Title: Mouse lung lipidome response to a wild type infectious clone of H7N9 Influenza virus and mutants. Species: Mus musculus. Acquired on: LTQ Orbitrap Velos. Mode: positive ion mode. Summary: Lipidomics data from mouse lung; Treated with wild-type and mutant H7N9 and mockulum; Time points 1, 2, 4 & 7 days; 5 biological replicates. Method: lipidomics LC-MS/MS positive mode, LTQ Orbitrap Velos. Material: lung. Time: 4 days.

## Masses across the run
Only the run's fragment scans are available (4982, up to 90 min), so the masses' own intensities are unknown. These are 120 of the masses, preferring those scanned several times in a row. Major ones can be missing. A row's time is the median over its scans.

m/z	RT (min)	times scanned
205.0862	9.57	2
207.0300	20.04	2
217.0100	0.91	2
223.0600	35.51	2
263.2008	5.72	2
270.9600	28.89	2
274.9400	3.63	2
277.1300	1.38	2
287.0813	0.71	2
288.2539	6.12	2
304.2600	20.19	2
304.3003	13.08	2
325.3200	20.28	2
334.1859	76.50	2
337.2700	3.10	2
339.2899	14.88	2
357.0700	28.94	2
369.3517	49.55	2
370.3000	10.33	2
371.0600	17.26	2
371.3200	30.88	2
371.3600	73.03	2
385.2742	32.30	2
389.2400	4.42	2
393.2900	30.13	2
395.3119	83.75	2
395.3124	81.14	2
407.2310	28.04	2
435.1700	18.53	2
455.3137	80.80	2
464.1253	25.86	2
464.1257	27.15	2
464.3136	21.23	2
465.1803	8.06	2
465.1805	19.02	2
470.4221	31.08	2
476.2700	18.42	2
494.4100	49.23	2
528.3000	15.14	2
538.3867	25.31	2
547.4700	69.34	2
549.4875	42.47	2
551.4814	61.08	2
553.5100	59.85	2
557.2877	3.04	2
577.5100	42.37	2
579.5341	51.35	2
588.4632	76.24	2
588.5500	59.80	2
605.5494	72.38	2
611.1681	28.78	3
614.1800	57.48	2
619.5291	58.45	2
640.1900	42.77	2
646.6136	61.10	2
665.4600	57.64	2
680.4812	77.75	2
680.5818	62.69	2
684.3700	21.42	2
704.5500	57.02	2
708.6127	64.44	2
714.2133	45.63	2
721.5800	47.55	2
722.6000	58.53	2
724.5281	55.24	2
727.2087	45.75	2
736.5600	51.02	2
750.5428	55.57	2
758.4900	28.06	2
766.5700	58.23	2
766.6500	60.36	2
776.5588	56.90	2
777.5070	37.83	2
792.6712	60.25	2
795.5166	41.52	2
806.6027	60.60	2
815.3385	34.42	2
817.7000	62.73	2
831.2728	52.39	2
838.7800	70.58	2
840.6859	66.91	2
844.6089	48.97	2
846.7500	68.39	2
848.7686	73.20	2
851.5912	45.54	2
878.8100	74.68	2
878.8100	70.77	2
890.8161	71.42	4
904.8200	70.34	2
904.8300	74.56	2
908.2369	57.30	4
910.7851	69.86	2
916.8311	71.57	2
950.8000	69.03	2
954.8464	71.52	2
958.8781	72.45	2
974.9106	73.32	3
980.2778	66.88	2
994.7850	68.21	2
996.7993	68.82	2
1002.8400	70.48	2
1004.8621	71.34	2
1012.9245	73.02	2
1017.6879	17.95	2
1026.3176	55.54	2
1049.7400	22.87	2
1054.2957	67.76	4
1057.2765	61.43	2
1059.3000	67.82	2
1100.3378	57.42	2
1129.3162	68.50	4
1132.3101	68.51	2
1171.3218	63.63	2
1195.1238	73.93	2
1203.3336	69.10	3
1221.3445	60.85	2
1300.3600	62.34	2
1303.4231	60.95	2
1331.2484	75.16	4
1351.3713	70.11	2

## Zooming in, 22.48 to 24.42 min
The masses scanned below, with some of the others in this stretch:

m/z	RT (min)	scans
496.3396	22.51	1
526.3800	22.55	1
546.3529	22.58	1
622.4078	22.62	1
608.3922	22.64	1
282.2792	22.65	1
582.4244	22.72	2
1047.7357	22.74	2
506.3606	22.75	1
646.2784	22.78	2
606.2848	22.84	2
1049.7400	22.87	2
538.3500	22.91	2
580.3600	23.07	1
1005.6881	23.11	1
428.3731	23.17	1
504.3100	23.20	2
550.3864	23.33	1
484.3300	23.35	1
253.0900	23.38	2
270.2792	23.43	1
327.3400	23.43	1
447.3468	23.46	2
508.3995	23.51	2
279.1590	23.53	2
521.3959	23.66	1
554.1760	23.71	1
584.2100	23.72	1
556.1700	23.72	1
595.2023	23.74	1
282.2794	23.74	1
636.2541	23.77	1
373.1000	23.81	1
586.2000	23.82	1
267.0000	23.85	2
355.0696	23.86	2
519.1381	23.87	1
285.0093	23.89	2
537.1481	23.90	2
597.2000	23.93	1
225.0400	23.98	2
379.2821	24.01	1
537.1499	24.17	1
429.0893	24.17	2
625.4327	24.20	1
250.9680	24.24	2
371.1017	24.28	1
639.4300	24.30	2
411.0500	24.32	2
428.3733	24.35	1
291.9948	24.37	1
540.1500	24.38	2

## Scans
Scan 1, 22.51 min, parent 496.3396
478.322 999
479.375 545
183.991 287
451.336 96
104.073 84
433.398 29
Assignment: Composition C24H51NO7P+; not identified further. A better scan would help confirm this.

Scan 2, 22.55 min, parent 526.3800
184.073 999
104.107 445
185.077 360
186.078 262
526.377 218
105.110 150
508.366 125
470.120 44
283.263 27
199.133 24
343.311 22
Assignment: Ion formula probably C26H55NO7P+. What was isolated is the M+2 isotope of that ion.

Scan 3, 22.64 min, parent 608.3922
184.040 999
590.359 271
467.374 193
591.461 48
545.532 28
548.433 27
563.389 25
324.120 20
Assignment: Likely formula C30H58NO9P ([M+H]+, ion C30H59NO9P+). A better scan would help confirm this.
Peaks:
  590.359 C30H55O9P+•
  467.374 C28H51O5+
  184.040 C11H6NO2+

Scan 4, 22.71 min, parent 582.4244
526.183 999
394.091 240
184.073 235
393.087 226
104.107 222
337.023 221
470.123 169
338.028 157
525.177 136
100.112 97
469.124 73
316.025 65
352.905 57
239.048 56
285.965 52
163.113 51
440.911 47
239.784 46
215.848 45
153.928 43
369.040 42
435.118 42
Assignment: By mass alone: 163.113 C11H15O+, 104.107 C5H14NO+, 100.112 C6H14N+. Possible markers: 104.107 (choline). No confident formula. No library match.

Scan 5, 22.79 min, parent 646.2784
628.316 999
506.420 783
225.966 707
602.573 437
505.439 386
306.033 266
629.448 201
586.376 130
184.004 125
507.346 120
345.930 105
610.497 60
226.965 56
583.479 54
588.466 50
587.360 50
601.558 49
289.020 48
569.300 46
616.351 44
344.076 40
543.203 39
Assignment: Ion formula probably C32H44N3O9S+. A better scan would help confirm this. Much of the strong signal is not assigned to this ion.

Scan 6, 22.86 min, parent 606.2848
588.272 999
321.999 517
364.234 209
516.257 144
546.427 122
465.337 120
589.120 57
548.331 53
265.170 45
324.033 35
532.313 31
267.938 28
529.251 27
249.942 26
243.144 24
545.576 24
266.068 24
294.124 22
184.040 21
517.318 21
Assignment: Tentative formulas, best first: C30H44N3O8S+ 0.36. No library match.

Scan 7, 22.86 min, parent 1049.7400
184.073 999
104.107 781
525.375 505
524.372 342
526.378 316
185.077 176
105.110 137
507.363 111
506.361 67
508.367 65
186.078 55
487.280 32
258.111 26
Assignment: Ion formula probably C52H109N2O14P2+. What was isolated is the M+2 isotope of that ion.

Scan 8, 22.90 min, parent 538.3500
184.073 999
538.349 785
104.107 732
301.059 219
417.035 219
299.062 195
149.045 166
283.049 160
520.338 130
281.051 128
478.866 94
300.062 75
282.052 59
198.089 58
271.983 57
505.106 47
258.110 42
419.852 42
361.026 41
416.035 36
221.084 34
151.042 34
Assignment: Tentative formulas, best first: C26H53NO8P+ 0.77. If right, neutral C26H52NO8P, [M+H]+. Assuming C26H53NO8P+: fragments: 258.110 C8H21NO6P+, 198.089 C6H17NO4P+, 184.073 C5H15NO4P+, 149.045 C5H9O5+, 104.107 C5H14NO+. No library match.

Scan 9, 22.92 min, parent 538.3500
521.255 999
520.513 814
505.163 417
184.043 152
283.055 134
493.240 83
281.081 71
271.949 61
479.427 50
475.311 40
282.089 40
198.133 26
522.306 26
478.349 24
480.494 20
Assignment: Ion formula probably C26H53NO8P+. Much of the strong signal is not assigned to this ion.

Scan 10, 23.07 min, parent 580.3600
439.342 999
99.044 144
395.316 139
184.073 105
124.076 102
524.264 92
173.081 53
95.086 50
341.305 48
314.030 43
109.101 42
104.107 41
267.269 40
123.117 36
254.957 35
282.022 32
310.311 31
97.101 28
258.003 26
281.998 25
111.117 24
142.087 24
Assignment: Composition C28H55NO9P+; not identified further. Likely class: Glycerophospholipids.
Peaks:
  439.342 C26H47O5+
  395.316 C24H43O4+
  341.305 C21H41O3+
  267.269 C18H35O+
  184.073 C5H15NO4P+
  173.081 C8H13O4+
  124.076 C7H10NO+
  109.101 C8H13+
  104.107 C5H14NO+
  99.044 C5H7O2+
  95.086 C7H11+

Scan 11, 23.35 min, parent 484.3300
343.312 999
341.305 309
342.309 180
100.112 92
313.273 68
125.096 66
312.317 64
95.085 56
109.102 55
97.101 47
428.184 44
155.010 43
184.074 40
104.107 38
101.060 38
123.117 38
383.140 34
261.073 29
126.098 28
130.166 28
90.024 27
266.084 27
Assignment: Losses from the precursor: C2H8NO4P to 343.312. By mass alone: 125.096 C8H13O+, 109.102 C8H13+, 100.112 C6H14N+, 95.085 C7H11+. No confident formula. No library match.

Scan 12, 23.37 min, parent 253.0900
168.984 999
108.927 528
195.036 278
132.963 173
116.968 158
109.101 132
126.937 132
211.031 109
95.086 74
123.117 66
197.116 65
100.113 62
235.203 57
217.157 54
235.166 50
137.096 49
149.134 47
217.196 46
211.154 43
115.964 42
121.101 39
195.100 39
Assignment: By mass alone: 123.117 C9H15+, 109.101 C8H13+, 95.086 C7H11+. No confident formula. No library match.

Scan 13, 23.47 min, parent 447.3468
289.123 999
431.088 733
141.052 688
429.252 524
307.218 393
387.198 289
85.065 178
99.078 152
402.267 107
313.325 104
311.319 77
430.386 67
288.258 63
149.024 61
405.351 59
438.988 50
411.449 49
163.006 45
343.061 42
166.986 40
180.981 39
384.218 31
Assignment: Ion formula probably C28H47O4+. Much of the strong signal is not assigned to this ion.

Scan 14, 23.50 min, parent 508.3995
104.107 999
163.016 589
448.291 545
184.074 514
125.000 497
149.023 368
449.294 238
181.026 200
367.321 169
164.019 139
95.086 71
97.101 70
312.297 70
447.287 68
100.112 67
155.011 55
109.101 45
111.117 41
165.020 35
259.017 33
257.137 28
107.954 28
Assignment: By mass alone: 104.107 C5H14NO+, 100.112 C6H14N+, 97.101 C7H13+, 95.086 C7H11+. Possible markers: 104.107 (choline). No confident formula. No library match.

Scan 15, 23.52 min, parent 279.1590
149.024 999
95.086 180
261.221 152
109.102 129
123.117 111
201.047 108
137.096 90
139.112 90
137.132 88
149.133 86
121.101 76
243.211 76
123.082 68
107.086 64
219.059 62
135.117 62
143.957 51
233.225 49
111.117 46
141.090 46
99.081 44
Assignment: Likely formula C16H22O4 ([M+H]+, ion C16H23O4+). Likely class: Benzene and substituted derivatives.
Peaks:
  149.133 C11H17+
  149.024 C8H5O3+
  139.112 C9H15O+
  137.132 C10H17+
  137.096 C9H13O+
  135.117 C10H15+
  123.117 C9H15+
  123.082 C8H11O+
  121.101 C9H13+
  111.117 C8H15+
  109.102 C8H13+
  107.086 C8H11+
  99.081 C6H11O+
  95.086 C7H11+
Candidates for C16H22O4 [M+H]+, with the chance of each:
  Dibutyl phthalate, CCCCOC(=O)c1ccccc1C(=O)OCCCC 0.20
  Diisobutyl phthalate, CC(C)COC(=O)c1ccccc1C(=O)OCC(C)C 0.11
  MEHP, CCCCC(CC)COC(=O)c1ccccc1C(=O)O 0.06
  Octyl hydrogen phthalate, CCCCCCCCOC(=O)c1ccccc1C(=O)O 0.04
  other 0.59

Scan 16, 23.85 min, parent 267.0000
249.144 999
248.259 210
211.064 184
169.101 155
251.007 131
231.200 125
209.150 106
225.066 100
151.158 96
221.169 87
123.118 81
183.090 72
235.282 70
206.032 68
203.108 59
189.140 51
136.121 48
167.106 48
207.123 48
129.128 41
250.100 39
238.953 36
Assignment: Likely inorganic or metal-containing ion. A better scan would help confirm this.

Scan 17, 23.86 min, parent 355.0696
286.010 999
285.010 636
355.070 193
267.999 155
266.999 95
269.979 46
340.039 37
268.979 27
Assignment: Likely siloxane background ion. A better scan would help confirm this.

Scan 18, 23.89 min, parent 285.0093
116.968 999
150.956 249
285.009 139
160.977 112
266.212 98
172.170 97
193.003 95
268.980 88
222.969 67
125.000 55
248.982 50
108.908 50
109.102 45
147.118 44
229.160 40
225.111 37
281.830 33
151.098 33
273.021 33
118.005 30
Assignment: Likely inorganic or metal-containing ion.

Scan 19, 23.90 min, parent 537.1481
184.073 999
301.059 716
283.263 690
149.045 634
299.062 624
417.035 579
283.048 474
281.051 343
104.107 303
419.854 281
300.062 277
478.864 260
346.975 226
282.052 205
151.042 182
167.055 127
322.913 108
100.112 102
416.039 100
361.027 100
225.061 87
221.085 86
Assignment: By mass alone: 104.107 C5H14NO+, 100.112 C6H14N+. Possible markers: 104.107 (choline). No confident formula. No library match.

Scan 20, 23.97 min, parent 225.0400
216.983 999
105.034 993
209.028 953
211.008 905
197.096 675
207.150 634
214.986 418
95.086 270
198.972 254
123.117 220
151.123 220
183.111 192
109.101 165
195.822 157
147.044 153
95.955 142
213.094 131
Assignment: No confident formula. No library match.

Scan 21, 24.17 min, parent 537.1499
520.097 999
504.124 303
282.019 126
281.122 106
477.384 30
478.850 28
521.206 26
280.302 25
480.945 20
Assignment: Likely siloxane background ion. A better scan would help confirm this.

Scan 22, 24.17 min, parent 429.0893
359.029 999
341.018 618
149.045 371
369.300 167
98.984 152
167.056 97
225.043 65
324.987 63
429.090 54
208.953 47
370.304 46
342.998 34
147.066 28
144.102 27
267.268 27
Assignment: Likely siloxane background ion.

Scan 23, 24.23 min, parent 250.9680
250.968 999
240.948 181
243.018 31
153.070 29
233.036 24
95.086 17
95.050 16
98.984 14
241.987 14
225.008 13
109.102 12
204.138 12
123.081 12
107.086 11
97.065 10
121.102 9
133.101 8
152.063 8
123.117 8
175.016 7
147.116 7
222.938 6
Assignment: No confident formula. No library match.

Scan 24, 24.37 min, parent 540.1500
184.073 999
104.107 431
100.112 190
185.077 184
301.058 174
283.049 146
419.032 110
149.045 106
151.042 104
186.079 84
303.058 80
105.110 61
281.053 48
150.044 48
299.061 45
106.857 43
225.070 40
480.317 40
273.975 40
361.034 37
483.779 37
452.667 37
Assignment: By mass alone: 104.107 C5H14NO+, 100.112 C6H14N+. Possible markers: 104.107 (choline). No confident formula. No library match.

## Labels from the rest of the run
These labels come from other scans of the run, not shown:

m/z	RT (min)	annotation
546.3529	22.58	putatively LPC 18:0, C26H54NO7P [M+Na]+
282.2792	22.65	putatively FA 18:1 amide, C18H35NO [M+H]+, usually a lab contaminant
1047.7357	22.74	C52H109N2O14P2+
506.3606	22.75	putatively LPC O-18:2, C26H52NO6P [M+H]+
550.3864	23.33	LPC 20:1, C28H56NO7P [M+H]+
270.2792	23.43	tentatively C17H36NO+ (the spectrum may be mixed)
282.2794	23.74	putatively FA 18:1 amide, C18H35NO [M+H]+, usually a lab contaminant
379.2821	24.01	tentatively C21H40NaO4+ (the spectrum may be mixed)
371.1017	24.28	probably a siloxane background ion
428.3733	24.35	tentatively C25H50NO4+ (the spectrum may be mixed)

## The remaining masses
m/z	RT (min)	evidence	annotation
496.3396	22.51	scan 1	probably C24H51NO7P+
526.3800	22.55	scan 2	perhaps an isotope peak of C26H55NO7P+
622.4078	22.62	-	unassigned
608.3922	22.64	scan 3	probably C30H58NO9P [M+H]+
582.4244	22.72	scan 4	unassigned
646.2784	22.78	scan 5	tentatively C32H44N3O9S+ (the spectrum may be mixed)
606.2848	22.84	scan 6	unassigned
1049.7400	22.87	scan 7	perhaps an isotope peak of C52H109N2O14P2+
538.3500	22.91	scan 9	tentatively C26H53NO8P+ (the spectrum may be mixed)
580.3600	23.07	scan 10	C28H55NO9P+
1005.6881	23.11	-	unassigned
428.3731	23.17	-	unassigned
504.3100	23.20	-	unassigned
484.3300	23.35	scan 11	unassigned
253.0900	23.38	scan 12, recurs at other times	unassigned (perhaps background, or a peak's tail)
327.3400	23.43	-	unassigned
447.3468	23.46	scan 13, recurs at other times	tentatively C28H47O4+ (the spectrum may be mixed) (perhaps background, or a peak's tail)
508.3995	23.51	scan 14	unassigned
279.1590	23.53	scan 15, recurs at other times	probably C16H22O4 [M+H]+ (perhaps background, or a peak's tail)
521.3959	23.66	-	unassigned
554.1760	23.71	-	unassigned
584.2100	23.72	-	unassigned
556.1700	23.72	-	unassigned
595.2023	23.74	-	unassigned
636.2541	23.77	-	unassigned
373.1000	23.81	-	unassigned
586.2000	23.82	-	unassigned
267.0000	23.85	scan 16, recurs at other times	probably an inorganic or metal-containing ion (perhaps background, or a peak's tail)
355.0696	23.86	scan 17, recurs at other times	probably a siloxane background ion (perhaps background, or a peak's tail)
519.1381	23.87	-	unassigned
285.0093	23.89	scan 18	probably an inorganic or metal-containing ion
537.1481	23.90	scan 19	unassigned
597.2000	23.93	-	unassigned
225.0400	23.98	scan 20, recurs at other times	unassigned (perhaps background, or a peak's tail)
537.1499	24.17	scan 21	probably a siloxane background ion
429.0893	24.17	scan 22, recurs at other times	probably a siloxane background ion (perhaps background, or a peak's tail)
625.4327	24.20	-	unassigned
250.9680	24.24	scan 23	unassigned
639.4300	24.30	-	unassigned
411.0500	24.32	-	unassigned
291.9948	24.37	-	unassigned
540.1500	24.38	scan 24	unassigned